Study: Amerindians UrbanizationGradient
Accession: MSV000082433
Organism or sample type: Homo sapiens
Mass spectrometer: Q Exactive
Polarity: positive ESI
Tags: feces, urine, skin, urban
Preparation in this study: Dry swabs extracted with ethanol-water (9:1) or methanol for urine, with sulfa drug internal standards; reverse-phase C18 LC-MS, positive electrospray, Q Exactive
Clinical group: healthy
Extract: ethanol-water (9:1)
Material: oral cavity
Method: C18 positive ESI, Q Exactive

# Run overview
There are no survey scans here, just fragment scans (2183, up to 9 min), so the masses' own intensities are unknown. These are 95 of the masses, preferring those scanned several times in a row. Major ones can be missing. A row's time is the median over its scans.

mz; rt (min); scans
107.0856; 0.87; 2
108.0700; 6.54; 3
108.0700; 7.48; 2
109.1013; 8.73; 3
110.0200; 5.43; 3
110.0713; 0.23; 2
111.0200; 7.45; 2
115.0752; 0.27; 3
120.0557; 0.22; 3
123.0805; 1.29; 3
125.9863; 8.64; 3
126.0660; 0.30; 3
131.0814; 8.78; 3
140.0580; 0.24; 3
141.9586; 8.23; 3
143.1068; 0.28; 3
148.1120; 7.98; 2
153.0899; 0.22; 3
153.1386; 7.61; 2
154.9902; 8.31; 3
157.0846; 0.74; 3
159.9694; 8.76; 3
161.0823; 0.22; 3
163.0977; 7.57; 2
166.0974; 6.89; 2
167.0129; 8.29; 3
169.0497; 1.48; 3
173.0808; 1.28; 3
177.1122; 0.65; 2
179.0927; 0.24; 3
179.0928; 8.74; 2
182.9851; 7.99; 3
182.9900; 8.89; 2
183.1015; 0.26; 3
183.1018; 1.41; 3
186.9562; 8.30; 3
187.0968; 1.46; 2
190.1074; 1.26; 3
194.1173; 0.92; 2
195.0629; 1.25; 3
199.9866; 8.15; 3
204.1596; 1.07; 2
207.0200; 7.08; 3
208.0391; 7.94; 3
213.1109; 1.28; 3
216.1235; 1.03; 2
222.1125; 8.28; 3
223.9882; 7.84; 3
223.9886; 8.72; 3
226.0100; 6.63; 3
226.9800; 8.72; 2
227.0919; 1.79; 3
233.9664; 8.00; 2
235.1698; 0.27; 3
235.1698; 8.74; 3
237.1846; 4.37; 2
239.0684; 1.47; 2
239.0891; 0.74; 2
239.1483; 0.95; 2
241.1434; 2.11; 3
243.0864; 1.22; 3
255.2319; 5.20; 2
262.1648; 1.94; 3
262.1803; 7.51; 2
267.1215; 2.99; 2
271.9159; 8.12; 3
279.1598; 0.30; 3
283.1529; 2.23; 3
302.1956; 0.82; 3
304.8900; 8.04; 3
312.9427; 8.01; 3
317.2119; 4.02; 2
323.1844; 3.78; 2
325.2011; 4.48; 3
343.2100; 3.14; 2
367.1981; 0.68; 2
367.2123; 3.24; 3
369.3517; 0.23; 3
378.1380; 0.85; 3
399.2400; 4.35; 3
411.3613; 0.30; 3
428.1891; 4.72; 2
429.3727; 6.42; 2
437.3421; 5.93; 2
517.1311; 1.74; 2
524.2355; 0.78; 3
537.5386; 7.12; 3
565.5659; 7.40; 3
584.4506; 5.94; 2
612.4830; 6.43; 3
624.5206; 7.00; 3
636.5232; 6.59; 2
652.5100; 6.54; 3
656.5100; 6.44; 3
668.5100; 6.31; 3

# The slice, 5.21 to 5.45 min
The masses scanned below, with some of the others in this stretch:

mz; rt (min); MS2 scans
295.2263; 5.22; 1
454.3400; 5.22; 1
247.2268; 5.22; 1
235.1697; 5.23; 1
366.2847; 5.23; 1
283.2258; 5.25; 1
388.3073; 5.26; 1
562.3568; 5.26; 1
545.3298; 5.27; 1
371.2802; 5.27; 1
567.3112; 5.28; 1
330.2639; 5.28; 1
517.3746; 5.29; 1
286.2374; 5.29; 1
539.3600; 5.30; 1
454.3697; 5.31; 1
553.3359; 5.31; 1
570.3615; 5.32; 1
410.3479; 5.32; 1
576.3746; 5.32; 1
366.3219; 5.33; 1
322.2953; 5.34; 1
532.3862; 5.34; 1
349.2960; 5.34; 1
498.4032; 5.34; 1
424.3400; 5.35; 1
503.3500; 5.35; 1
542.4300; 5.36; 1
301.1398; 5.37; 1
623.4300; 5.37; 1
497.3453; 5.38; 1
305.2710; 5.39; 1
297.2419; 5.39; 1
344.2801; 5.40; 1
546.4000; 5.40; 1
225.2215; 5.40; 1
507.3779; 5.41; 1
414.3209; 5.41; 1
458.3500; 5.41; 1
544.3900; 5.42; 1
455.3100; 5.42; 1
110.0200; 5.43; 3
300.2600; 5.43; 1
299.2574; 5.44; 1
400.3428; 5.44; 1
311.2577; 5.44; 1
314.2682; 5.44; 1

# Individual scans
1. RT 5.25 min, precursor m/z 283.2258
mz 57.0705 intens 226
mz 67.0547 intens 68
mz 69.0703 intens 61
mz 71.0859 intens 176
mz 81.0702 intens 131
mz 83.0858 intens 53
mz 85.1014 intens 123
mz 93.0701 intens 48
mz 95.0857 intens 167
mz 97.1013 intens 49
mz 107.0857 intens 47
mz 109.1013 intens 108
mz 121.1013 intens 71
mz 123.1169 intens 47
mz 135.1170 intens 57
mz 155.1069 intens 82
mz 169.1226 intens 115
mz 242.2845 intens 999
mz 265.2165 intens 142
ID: Ion formula C17H31O3+; adduct and structure open. This scan alone may not settle the call. (p = 0.93).
Annotated peaks:
- 57.0705 C4H9+
- 67.0547 C5H7+
- 69.0703 C5H9+
- 71.0859 C5H11+
- 81.0702 C6H9+
- 83.0858 C6H11+
- 85.1014 C6H13+
- 93.0701 C7H9+
- 95.0857 C7H11+
- 97.1013 C7H13+
- 107.0857 C8H11+
- 109.1013 C8H13+
- 123.1169 C9H15+
- 135.1170 C10H15+
- 155.1069 C9H15O2+
- 169.1226 C10H17O2+
- 265.2165 C17H29O2+

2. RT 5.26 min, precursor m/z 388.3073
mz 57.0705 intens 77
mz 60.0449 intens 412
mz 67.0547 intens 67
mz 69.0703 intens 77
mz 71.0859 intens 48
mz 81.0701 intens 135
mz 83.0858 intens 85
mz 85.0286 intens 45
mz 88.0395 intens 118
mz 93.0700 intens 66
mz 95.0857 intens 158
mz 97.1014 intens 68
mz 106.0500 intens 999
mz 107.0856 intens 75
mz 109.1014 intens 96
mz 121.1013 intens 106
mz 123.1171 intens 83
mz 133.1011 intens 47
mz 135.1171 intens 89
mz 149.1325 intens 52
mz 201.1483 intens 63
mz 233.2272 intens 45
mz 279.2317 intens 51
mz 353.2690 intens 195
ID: Ion formula probably C21H42NO5+. (p = 0.65).
Annotated peaks:
- 57.0705 C4H9+
- 60.0449 C2H6NO+
- 67.0547 C5H7+
- 69.0703 C5H9+
- 71.0859 C5H11+
- 81.0701 C6H9+
- 83.0858 C6H11+
- 85.0286 C4H5O2+
- 88.0395 C3H6NO2+
- 93.0700 C7H9+
- 95.0857 C7H11+
- 97.1014 C7H13+
- 106.0500 C3H8NO3+
- 107.0856 C8H11+
- 109.1014 C8H13+
- 123.1171 C9H15+
- 135.1171 C10H15+
- 149.1325 C11H17+
- 201.1483 C11H21O3+
- 279.2317 C18H31O2+
- 353.2690 C21H37O4+

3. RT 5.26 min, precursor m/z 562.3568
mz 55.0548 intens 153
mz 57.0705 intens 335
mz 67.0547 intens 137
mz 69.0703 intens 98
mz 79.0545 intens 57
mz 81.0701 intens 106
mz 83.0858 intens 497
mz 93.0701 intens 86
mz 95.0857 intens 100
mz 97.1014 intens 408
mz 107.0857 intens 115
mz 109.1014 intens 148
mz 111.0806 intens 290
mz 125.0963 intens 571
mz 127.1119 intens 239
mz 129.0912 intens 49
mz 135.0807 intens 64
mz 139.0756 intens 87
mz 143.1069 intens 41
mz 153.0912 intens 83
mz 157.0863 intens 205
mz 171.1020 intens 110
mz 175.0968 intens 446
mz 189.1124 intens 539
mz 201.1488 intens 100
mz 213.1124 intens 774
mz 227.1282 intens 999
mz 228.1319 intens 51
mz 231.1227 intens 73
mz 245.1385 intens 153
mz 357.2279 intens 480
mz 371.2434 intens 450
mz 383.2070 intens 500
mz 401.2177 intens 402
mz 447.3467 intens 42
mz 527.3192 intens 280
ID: Ion formula probably C28H52NO10+.
Annotated peaks:
- 55.0548 C4H7+
- 57.0705 C4H9+
- 67.0547 C5H7+
- 69.0703 C5H9+
- 79.0545 C6H7+
- 81.0701 C6H9+
- 83.0858 C6H11+
- 93.0701 C7H9+
- 95.0857 C7H11+
- 97.1014 C7H13+
- 107.0857 C8H11+
- 109.1014 C8H13+
- 111.0806 C7H11O+
- 127.1119 C8H15O+
- 129.0912 C7H13O2+
- 135.0807 C9H11O+
- 139.0756 C8H11O2+
- 143.1069 C8H15O2+
- 153.0912 C9H13O2+
- 157.0863 C8H13O3+
- 171.1020 C9H15O3+
- 175.0968 C8H15O4+
- 189.1124 C9H17O4+
- 201.1488 C11H21O3+
- 213.1124 C11H17O4+
- 227.1282 C12H19O4+
- 231.1227 C11H19O5+
- 245.1385 C12H21O5+
- 357.2279 C19H33O6+
- 371.2434 C20H35O6+
- 401.2177 C20H33O8+
- 527.3192 C28H47O9+

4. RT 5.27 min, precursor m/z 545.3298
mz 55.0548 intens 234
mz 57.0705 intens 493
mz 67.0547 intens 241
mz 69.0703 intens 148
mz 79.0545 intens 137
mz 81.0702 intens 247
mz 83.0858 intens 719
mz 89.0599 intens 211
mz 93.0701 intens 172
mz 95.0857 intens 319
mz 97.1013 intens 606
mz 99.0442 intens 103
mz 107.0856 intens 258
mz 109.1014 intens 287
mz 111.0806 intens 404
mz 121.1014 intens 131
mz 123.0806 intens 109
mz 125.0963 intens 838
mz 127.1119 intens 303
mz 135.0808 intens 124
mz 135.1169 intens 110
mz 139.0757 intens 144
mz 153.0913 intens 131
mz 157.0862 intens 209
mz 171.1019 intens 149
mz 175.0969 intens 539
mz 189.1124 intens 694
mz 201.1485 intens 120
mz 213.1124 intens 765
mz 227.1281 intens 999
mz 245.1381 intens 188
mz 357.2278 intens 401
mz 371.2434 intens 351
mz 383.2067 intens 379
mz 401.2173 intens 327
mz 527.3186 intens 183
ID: Ion formula probably C28H49O10+.
Annotated peaks:
- 55.0548 C4H7+
- 57.0705 C4H9+
- 67.0547 C5H7+
- 69.0703 C5H9+
- 79.0545 C6H7+
- 81.0702 C6H9+
- 83.0858 C6H11+
- 89.0599 C4H9O2+
- 93.0701 C7H9+
- 95.0857 C7H11+
- 97.1013 C7H13+
- 99.0442 C5H7O2+
- 107.0856 C8H11+
- 109.1014 C8H13+
- 111.0806 C7H11O+
- 127.1119 C8H15O+
- 135.0808 C9H11O+
- 135.1169 C10H15+
- 139.0757 C8H11O2+
- 153.0913 C9H13O2+
- 157.0862 C8H13O3+
- 171.1019 C9H15O3+
- 175.0969 C8H15O4+
- 189.1124 C9H17O4+
- 201.1485 C11H21O3+
- 213.1124 C11H17O4+
- 227.1281 C12H19O4+
- 245.1381 C12H21O5+
- 357.2278 C19H33O6+
- 371.2434 C20H35O6+
- 383.2067 C20H31O7+
- 401.2173 C20H33O8+

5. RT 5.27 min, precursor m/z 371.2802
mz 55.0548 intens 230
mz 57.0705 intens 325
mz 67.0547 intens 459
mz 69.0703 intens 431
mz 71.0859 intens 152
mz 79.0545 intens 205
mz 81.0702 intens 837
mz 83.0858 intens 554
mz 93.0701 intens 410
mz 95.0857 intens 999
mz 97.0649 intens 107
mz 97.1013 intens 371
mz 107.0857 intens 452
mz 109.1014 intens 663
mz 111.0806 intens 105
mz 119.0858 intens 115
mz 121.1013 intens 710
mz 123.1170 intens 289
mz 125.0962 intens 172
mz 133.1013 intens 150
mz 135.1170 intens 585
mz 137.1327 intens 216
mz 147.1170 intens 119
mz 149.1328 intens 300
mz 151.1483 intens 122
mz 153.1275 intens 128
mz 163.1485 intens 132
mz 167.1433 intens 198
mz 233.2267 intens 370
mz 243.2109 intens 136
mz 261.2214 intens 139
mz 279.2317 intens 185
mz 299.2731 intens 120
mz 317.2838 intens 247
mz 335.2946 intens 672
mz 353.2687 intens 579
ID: Tentatively the lipid MG 18:2;O (C21H38O5, [M+H]+). (p = 0.54).
Annotated peaks:
- 55.0548 C4H7+
- 57.0705 C4H9+
- 67.0547 C5H7+
- 69.0703 C5H9+
- 71.0859 C5H11+
- 79.0545 C6H7+
- 81.0702 C6H9+
- 83.0858 C6H11+
- 93.0701 C7H9+
- 95.0857 C7H11+
- 97.0649 C6H9O+
- 97.1013 C7H13+
- 107.0857 C8H11+
- 109.1014 C8H13+
- 111.0806 C7H11O+
- 119.0858 C9H11+
- 123.1170 C9H15+
- 135.1170 C10H15+
- 137.1327 C10H17+
- 147.1170 C11H15+
- 149.1328 C11H17+
- 151.1483 C11H19+
- 153.1275 C10H17O+
- 163.1485 C12H19+
- 167.1433 C11H19O+
- 233.2267 C17H29+
- 243.2109 C18H27+
- 261.2214 C18H29O+
- 279.2317 C18H31O2+
- 353.2687 C21H37O4+

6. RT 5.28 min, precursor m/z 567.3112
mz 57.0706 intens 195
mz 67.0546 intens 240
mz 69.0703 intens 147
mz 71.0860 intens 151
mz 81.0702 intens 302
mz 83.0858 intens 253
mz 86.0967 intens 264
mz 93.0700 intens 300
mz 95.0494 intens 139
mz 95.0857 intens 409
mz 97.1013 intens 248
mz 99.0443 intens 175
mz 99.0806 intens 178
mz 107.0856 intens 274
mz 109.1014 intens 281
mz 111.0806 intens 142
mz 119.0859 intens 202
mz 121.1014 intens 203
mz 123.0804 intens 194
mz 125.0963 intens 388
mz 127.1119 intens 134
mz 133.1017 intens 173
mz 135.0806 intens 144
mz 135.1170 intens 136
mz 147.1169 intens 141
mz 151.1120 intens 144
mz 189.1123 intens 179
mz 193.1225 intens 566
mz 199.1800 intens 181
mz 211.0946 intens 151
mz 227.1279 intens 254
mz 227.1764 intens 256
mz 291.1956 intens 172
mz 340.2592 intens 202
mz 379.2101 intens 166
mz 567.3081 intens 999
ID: Low-mass fragments fit 147.1169 C11H15+, 135.1170 C10H15+, 119.0859 C9H11+, 109.1014 C8H13+, 107.0856 C8H11+, 97.1013 C7H13+, 95.0857 C7H11+, 93.0700 C7H9+, 86.0967 C5H12N+, 83.0858 C6H11+, 81.0702 C6H9+, 71.0860 C5H11+, 69.0703 C5H9+, 67.0546 C5H7+, 57.0706 C4H9+. Formula candidates: C25H47N2O12+ 0.14. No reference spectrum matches.

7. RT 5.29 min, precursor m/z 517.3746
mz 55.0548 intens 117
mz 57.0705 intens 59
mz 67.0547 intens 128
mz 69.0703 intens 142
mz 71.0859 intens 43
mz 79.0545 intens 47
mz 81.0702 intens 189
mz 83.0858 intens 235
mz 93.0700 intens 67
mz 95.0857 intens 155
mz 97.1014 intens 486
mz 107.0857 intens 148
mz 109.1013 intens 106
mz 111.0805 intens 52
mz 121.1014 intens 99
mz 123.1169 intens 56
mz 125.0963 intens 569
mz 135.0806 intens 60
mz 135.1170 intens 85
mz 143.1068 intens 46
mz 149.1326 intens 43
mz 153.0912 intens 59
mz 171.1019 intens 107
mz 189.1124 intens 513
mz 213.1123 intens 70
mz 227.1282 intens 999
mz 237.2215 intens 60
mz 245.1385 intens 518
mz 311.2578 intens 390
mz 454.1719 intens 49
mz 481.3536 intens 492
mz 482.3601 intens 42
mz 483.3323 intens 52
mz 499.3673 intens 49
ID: Ion formula probably C28H53O8+.
Annotated peaks:
- 55.0548 C4H7+
- 57.0705 C4H9+
- 67.0547 C5H7+
- 69.0703 C5H9+
- 71.0859 C5H11+
- 79.0545 C6H7+
- 81.0702 C6H9+
- 83.0858 C6H11+
- 93.0700 C7H9+
- 95.0857 C7H11+
- 97.1014 C7H13+
- 107.0857 C8H11+
- 109.1013 C8H13+
- 111.0805 C7H11O+
- 123.1169 C9H15+
- 135.0806 C9H11O+
- 135.1170 C10H15+
- 143.1068 C8H15O2+
- 149.1326 C11H17+
- 153.0912 C9H13O2+
- 171.1019 C9H15O3+
- 189.1124 C9H17O4+
- 213.1123 C11H17O4+
- 227.1282 C12H19O4+
- 237.2215 C16H29O+
- 245.1385 C12H21O5+
- 311.2578 C19H35O3+
- 481.3536 C28H49O6+
- 483.3323 C27H47O7+

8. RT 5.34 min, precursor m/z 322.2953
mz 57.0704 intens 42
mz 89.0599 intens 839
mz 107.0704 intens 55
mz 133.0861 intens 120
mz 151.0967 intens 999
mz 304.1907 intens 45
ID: [M+NH4]+ of C17H36O4; probably 2-[2-(2-undecoxyethoxy)ethoxy]ethanol, CCCCCCCCCCCOCCOCCOCCO or a near isomer. (p = 0.71). Likely class: Organooxygen compounds.
Annotated peaks:
- 57.0704 C4H9+
- 107.0704 C4H11O3+
- 151.0967 C6H15O4+

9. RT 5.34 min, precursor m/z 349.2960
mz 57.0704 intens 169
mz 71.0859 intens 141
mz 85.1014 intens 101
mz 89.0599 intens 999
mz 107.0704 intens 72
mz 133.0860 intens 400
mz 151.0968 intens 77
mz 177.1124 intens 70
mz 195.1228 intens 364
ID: Tentatively 2-[2-[2-(2-undecoxyethoxy)ethoxy]ethoxy]ethanol, CCCCCCCCCCCOCCOCCOCCOCCO or a related isomer (C19H40O5, [M+H]+). (p = 0.53). Likely class: Organooxygen compounds.
Annotated peaks:
- 57.0704 C4H9+
- 71.0859 C5H11+
- 85.1014 C6H13+
- 107.0704 C4H11O3+
- 151.0968 C6H15O4+
- 195.1228 C8H19O5+

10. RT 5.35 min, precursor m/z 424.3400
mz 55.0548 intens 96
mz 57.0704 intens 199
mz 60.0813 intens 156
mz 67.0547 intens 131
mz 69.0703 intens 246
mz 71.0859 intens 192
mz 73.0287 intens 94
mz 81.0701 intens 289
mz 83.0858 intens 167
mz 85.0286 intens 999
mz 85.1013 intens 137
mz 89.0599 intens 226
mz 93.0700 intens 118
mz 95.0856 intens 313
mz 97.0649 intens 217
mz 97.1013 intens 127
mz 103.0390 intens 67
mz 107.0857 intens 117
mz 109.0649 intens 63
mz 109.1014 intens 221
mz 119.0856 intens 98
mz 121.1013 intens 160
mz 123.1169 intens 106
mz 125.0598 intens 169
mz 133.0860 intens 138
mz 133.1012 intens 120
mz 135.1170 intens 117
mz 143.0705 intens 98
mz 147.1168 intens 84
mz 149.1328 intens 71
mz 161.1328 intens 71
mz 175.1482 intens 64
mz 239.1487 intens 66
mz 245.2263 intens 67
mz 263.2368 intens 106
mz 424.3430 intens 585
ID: Ion formula probably C25H46NO4+. (p = 0.57).
Annotated peaks:
- 55.0548 C4H7+
- 57.0704 C4H9+
- 60.0813 C3H10N+
- 67.0547 C5H7+
- 69.0703 C5H9+
- 71.0859 C5H11+
- 73.0287 C3H5O2+
- 81.0701 C6H9+
- 83.0858 C6H11+
- 85.0286 C4H5O2+
- 85.1013 C6H13+
- 93.0700 C7H9+
- 95.0856 C7H11+
- 97.0649 C6H9O+
- 97.1013 C7H13+
- 103.0390 C4H7O3+
- 107.0857 C8H11+
- 109.0649 C7H9O+
- 109.1014 C8H13+
- 119.0856 C9H11+
- 123.1169 C9H15+
- 125.0598 C7H9O2+
- 135.1170 C10H15+
- 143.0705 C7H11O3+
- 147.1168 C11H15+
- 149.1328 C11H17+
- 161.1328 C12H17+
- 175.1482 C13H19+
- 245.2263 C18H29+
- 263.2368 C18H31O+
- 424.3430 C25H46NO4+ (precursor)

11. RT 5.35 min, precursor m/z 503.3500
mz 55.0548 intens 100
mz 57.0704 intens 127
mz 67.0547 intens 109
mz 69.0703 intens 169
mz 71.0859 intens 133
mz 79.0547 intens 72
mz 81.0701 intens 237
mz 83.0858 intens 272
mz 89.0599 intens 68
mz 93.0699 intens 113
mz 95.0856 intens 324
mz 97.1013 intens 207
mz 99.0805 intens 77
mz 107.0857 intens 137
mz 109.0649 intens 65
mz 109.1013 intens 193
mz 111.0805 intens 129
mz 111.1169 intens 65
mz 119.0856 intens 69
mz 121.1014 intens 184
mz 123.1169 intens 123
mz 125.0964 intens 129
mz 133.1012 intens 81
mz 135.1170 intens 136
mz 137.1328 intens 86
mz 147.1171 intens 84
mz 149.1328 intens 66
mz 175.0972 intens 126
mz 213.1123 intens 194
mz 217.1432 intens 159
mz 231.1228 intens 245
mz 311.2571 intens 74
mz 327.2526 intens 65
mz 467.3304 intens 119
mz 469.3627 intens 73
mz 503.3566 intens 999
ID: Losses from the precursor: H2S to 469.3627, 2 H2O to 467.3304. Low-mass fragments fit 149.1328 C11H17+, 147.1171 C11H15+, 137.1328 C10H17+, 135.1170 C10H15+, 123.1169 C9H15+, 119.0856 C9H11+, 111.1169 C8H15+, 109.1013 C8H13+, 107.0857 C8H11+, 97.1013 C7H13+, 95.0856 C7H11+, 93.0699 C7H9+, 89.0599 C4H9O2+, 83.0858 C6H11+, 81.0701 C6H9+, 79.0547 C6H7+, 71.0859 C5H11+, 69.0703 C5H9+, 67.0547 C5H7+, 57.0704 C4H9+, 55.0548 C4H7+. Formula candidates: C27H52O6P+ 0.45; C26H51N2O5S+ 0.17; C29H47N2O5+ 0.10. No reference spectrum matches.

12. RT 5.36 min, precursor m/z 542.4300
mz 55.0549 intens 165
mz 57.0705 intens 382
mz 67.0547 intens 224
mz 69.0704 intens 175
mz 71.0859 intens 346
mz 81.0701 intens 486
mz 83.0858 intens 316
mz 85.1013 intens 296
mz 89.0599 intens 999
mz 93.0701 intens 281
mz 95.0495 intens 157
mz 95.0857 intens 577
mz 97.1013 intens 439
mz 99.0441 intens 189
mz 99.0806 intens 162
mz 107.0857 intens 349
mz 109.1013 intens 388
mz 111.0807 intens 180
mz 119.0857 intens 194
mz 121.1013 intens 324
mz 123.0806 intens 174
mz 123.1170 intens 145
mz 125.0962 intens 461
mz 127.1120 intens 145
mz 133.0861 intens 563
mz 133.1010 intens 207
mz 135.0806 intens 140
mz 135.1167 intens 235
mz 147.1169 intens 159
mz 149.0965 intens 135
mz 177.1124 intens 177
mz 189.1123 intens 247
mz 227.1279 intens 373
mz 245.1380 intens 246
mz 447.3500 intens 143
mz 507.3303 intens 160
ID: C27H60NO9+; most likely C27H56O9 as [M+NH4]+. No structure assigned. (p = 0.86). Likely class: Organooxygen compounds. This scan alone may not settle the call.
Possible structures for C27H56O9 [M+NH4]+ (probability):
- CCCCCCCCCCCOCCOCCOCCOCCOCCOCCOCCOCCO: 0.34
- none of these: 0.66
Annotated peaks:
- 55.0549 C4H7+
- 57.0705 C4H9+
- 67.0547 C5H7+
- 69.0704 C5H9+
- 71.0859 C5H11+
- 81.0701 C6H9+
- 83.0858 C6H11+
- 85.1013 C6H13+
- 89.0599 C4H9O2+
- 93.0701 C7H9+
- 95.0495 C6H7O+
- 95.0857 C7H11+
- 97.1013 C7H13+
- 99.0441 C5H7O2+
- 99.0806 C6H11O+
- 107.0857 C8H11+
- 109.1013 C8H13+
- 111.0807 C7H11O+
- 119.0857 C9H11+
- 123.1170 C9H15+
- 127.1120 C8H15O+
- 135.0806 C9H11O+
- 135.1167 C10H15+
- 147.1169 C11H15+
- 149.0965 C10H13O+
- 177.1124 C8H17O4+
- 189.1123 C9H17O4+
- 227.1279 C12H19O4+
- 245.1380 C12H21O5+

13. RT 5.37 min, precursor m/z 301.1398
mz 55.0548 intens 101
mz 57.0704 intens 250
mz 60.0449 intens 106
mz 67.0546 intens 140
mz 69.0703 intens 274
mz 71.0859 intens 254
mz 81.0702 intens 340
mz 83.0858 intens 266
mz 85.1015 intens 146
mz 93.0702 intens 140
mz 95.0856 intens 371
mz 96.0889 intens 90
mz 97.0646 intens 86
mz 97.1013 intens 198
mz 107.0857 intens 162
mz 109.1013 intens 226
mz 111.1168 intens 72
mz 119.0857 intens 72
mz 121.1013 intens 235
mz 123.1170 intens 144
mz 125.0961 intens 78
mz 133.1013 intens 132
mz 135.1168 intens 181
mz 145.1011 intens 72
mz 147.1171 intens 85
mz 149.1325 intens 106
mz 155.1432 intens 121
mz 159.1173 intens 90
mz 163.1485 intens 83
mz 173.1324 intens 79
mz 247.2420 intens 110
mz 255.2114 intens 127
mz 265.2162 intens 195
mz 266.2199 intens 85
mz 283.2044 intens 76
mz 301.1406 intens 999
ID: C16H22NaO4+; most likely C16H22O4 as [M+Na]+. No structure assigned. (p = 0.79).
Annotated peaks:
- 55.0548 C4H7+
- 57.0704 C4H9+
- 67.0546 C5H7+
- 69.0703 C5H9+
- 71.0859 C5H11+
- 81.0702 C6H9+
- 83.0858 C6H11+
- 85.1015 C6H13+
- 93.0702 C7H9+
- 95.0856 C7H11+
- 97.0646 C6H9O+
- 97.1013 C7H13+
- 107.0857 C8H11+
- 109.1013 C8H13+
- 111.1168 C8H15+
- 119.0857 C9H11+
- 123.1170 C9H15+
- 135.1168 C10H15+
- 145.1011 C11H13+
- 147.1171 C11H15+
- 149.1325 C11H17+
- 155.1432 C10H19O+
- 159.1173 C12H15+
- 163.1485 C12H19+
- 173.1324 C13H17+
- 301.1406 C16H22NaO4+ (precursor)

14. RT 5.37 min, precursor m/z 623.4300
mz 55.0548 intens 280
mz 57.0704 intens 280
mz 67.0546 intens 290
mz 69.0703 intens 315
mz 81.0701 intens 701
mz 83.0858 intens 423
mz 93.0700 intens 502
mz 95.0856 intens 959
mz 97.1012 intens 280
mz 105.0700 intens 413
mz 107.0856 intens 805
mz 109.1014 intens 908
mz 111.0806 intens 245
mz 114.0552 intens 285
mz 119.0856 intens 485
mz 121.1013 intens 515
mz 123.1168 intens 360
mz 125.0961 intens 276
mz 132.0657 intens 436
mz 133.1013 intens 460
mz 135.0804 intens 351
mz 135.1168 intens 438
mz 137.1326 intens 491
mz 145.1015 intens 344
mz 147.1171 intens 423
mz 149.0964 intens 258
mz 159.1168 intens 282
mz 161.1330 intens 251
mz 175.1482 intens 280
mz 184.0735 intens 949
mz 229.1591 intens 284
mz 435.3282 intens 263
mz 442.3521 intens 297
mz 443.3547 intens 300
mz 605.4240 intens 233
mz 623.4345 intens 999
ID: Low-mass fragments fit 161.1330 C12H17+, 159.1168 C12H15+, 147.1171 C11H15+, 145.1015 C11H13+, 137.1326 C10H17+, 135.1168 C10H15+, 132.0657 C5H10NO3+, 123.1168 C9H15+, 119.0856 C9H11+, 114.0552 C5H8NO2+, 109.1014 C8H13+, 107.0856 C8H11+, 105.0700 C8H9+, 97.1012 C7H13+, 95.0856 C7H11+, 93.0700 C7H9+, 83.0858 C6H11+, 81.0701 C6H9+, 69.0703 C5H9+, 67.0546 C5H7+, 57.0704 C4H9+, 55.0548 C4H7+. No formula scored well. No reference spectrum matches.

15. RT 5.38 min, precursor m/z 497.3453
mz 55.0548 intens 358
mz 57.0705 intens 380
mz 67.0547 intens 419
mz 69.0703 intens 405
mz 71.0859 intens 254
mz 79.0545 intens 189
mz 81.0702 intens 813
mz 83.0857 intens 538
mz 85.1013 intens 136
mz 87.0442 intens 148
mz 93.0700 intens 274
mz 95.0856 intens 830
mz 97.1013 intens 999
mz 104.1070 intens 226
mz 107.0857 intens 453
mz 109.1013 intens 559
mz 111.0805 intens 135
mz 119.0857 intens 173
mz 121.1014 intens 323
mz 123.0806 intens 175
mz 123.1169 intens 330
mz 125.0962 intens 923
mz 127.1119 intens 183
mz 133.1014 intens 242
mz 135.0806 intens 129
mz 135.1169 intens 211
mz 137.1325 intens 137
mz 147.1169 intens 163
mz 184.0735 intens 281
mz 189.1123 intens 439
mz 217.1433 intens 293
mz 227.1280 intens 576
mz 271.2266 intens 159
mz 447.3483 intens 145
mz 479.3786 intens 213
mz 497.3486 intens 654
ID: Low-mass fragments fit 147.1169 C11H15+, 137.1325 C10H17+, 135.1169 C10H15+, 123.1169 C9H15+, 119.0857 C9H11+, 109.1013 C8H13+, 107.0857 C8H11+, 104.1070 C5H14NO+, 97.1013 C7H13+, 95.0856 C7H11+, 93.0700 C7H9+, 87.0442 C4H7O2+, 85.1013 C6H13+, 83.0857 C6H11+, 81.0702 C6H9+, 79.0545 C6H7+, 71.0859 C5H11+, 69.0703 C5H9+, 67.0547 C5H7+, 57.0705 C4H9+, 55.0548 C4H7+. No formula scored well. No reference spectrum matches.

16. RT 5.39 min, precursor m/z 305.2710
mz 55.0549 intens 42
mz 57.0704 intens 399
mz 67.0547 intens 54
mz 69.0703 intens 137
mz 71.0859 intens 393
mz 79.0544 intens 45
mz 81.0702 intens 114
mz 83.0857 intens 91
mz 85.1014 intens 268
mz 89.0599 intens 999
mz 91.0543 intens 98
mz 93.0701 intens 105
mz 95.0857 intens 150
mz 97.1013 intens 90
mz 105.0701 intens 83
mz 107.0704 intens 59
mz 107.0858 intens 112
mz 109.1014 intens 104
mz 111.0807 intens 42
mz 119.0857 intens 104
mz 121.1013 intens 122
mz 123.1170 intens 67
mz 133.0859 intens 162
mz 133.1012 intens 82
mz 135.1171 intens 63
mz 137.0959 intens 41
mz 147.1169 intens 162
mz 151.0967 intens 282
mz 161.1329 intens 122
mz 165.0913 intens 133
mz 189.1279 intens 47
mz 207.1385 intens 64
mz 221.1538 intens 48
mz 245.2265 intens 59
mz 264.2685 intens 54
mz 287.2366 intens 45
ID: Comes out with scan 8, and together they fit one molecule, C17H36O4, as [M+NH4]+ there and [M+H]+ here. Tentatively 2-[2-(2-undecoxyethoxy)ethoxy]ethanol, CCCCCCCCCCCOCCOCCOCCO or a related isomer (C17H36O4, [M+H]+). (p = 0.61). Likely class: Organooxygen compounds.
Annotated peaks:
- 55.0549 C4H7+
- 57.0704 C4H9+
- 67.0547 C5H7+
- 69.0703 C5H9+
- 71.0859 C5H11+
- 79.0544 C6H7+
- 81.0702 C6H9+
- 83.0857 C6H11+
- 85.1014 C6H13+
- 91.0543 C7H7+
- 93.0701 C7H9+
- 95.0857 C7H11+
- 97.1013 C7H13+
- 105.0701 C8H9+
- 107.0704 C4H11O3+
- 107.0858 C8H11+
- 109.1014 C8H13+
- 111.0807 C7H11O+
- 119.0857 C9H11+
- 123.1170 C9H15+
- 135.1171 C10H15+
- 137.0959 C9H13O+
- 147.1169 C11H15+
- 151.0967 C6H15O4+
- 161.1329 C12H17+

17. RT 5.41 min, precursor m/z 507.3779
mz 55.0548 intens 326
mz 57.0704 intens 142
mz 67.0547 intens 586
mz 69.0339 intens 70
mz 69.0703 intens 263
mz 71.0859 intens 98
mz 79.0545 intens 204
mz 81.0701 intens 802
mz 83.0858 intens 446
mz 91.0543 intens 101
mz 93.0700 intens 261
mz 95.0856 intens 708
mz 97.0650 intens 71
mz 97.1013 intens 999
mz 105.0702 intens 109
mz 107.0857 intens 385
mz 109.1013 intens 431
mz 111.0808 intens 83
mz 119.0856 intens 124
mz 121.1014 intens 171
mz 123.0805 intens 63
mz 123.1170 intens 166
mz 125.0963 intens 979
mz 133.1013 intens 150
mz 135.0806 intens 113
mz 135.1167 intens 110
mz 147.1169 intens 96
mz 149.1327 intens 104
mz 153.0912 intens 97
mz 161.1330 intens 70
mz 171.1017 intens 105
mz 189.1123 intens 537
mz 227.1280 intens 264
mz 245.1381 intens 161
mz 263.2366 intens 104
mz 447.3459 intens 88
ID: Low-mass fragments fit 161.1330 C12H17+, 149.1327 C11H17+, 147.1169 C11H15+, 135.1167 C10H15+, 123.1170 C9H15+, 119.0856 C9H11+, 111.0808 C7H11O+, 109.1013 C8H13+, 107.0857 C8H11+, 105.0702 C8H9+, 97.1013 C7H13+, 95.0856 C7H11+, 93.0700 C7H9+, 91.0543 C7H7+, 83.0858 C6H11+, 81.0701 C6H9+, 79.0545 C6H7+, 71.0859 C5H11+, 69.0703 C5H9+, 69.0339 C4H5O+, 67.0547 C5H7+, 57.0704 C4H9+, 55.0548 C4H7+. Formula candidates: C29H51N2O5+ 0.29; C27H56O6P+ 0.09. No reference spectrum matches.

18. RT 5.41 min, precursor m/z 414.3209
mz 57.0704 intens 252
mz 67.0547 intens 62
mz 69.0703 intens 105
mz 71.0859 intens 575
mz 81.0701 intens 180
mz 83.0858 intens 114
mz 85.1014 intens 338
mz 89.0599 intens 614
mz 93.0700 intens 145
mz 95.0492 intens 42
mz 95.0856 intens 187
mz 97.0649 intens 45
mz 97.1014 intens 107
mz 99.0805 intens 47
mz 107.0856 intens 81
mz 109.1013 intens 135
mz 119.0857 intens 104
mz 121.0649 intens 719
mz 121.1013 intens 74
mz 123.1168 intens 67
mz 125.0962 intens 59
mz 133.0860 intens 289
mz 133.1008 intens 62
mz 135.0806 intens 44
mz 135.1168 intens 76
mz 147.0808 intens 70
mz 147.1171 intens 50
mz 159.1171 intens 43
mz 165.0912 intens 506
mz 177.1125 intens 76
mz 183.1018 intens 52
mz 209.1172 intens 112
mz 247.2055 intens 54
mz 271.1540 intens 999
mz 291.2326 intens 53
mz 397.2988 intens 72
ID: Tentatively nonoxynol 4, CCCCCCCCCc1ccc(OCCOCCOCCOCCO)cc1 or a related isomer (C23H40O5, [M+NH4]+). (p = 0.50).
Annotated peaks:
- 57.0704 C4H9+
- 67.0547 C5H7+
- 69.0703 C5H9+
- 71.0859 C5H11+
- 81.0701 C6H9+
- 83.0858 C6H11+
- 85.1014 C6H13+
- 93.0700 C7H9+
- 95.0492 C6H7O+
- 95.0856 C7H11+
- 97.0649 C6H9O+
- 97.1014 C7H13+
- 99.0805 C6H11O+
- 107.0856 C8H11+
- 109.1013 C8H13+
- 119.0857 C9H11+
- 121.0649 C8H9O+
- 123.1168 C9H15+
- 135.0806 C9H11O+
- 135.1168 C10H15+
- 147.0808 C10H11O+
- 147.1171 C11H15+
- 159.1171 C12H15+
- 165.0912 C10H13O2+
- 183.1018 C10H15O3+
- 209.1172 C12H17O3+
- 271.1540 C14H23O5+

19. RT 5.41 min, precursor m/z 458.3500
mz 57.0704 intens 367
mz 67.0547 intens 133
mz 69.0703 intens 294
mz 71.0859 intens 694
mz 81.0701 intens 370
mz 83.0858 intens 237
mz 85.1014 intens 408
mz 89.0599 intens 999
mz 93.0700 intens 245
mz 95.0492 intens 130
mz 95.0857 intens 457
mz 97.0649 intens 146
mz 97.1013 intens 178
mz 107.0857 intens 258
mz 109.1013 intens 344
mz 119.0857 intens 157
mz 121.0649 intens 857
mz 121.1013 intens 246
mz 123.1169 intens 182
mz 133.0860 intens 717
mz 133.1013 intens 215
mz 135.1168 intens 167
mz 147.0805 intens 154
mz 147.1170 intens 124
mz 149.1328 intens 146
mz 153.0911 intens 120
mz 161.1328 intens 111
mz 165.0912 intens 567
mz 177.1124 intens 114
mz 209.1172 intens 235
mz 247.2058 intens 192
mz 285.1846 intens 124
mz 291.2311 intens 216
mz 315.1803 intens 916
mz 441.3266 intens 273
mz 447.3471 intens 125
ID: C25H48NO6+; most likely C25H44O6 as [M+NH4]+. No structure assigned. (p = 0.99).
Possible structures for C25H44O6 [M+NH4]+ (probability):
- CCCCCCC(C)(C)c1ccc(OCCOCCOCCOCCOCCO)cc1: 0.15
- CCCCCCCCCc1ccc(OCCOCCOCCOCCOCCO)cc1: 0.12
- none of these: 0.73
Annotated peaks:
- 57.0704 C4H9+
- 67.0547 C5H7+
- 69.0703 C5H9+
- 71.0859 C5H11+
- 81.0701 C6H9+
- 83.0858 C6H11+
- 85.1014 C6H13+
- 93.0700 C7H9+
- 95.0492 C6H7O+
- 95.0857 C7H11+
- 97.0649 C6H9O+
- 97.1013 C7H13+
- 107.0857 C8H11+
- 109.1013 C8H13+
- 119.0857 C9H11+
- 121.0649 C8H9O+
- 123.1169 C9H15+
- 135.1168 C10H15+
- 147.0805 C10H11O+
- 147.1170 C11H15+
- 149.1328 C11H17+
- 153.0911 C9H13O2+
- 161.1328 C12H17+
- 165.0912 C10H13O2+
- 209.1172 C12H17O3+
- 247.2058 C17H27O+
- 315.1803 C16H27O6+

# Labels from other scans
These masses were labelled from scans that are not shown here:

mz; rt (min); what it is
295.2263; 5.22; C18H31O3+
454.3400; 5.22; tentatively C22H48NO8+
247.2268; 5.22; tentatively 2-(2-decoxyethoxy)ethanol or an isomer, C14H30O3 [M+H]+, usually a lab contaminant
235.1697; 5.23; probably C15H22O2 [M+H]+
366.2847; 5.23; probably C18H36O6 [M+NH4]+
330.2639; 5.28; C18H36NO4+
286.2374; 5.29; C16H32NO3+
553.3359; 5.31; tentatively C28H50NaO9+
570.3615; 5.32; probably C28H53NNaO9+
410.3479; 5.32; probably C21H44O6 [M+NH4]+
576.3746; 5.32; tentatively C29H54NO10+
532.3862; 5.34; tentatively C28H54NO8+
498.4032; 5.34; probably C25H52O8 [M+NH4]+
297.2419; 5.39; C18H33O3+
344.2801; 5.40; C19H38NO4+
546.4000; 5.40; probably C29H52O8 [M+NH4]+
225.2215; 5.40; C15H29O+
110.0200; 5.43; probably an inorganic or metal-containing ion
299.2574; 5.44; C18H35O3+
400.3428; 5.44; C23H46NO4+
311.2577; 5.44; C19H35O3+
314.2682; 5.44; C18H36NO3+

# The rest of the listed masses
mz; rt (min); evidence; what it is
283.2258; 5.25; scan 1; probably C17H31O3+
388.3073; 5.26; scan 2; tentatively C21H42NO5+
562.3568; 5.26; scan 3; tentatively C28H52NO10+
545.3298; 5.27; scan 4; tentatively C28H49O10+
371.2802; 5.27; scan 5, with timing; tentatively MG 18:2;O, C21H38O5 [M+H]+, though it may just be [M+Na]+ of the molecule that gives 349.2960 (C19H40O5), usually a lab contaminant
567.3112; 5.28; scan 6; unassigned
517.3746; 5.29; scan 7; tentatively C28H53O8+
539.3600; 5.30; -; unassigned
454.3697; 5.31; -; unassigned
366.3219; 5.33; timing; probably [M+NH4]+ of the molecule that gives 349.2960 (C19H40O5), usually a lab contaminant
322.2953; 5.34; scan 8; likely 2-[2-(2-undecoxyethoxy)ethoxy]ethanol or an isomer, C17H36O4 [M+NH4]+, usually a lab contaminant
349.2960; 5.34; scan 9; tentatively 2-[2-[2-(2-undecoxyethoxy)ethoxy]ethoxy]ethanol or an isomer, C19H40O5 [M+H]+, usually a lab contaminant
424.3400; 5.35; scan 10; tentatively C25H46NO4+
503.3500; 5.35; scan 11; unassigned
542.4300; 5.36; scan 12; probably C27H56O9 [M+NH4]+
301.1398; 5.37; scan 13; probably C16H22O4 [M+Na]+
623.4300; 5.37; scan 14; unassigned
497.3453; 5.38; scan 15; unassigned
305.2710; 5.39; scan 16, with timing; probably [M+H]+ of the molecule that gives 322.2953 (likely 2-[2-(2-undecoxyethoxy)ethoxy]ethanol or an isomer), usually a lab contaminant
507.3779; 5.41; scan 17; unassigned
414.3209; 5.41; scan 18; tentatively nonoxynol 4 or an isomer, C23H40O5 [M+NH4]+, usually a lab contaminant
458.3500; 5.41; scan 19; probably C25H44O6 [M+NH4]+
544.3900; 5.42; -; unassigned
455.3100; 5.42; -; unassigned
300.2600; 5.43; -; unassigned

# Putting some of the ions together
- At 5.34 min, 2 masses probably come from one molecule, likely 2-[2-(2-undecoxyethoxy)ethoxy]ethanol or an isomer (C17H36O4), usually a lab contaminant: 322.2953 [M+NH4]+ and 305.2710 [M+H]+.
- At 5.34 min, 2 masses probably come from one molecule, tentatively 2-[2-[2-(2-undecoxyethoxy)ethoxy]ethoxy]ethanol or an isomer (C19H40O5), usually a lab contaminant: 349.2960 [M+H]+ and 366.3219 [M+NH4]+.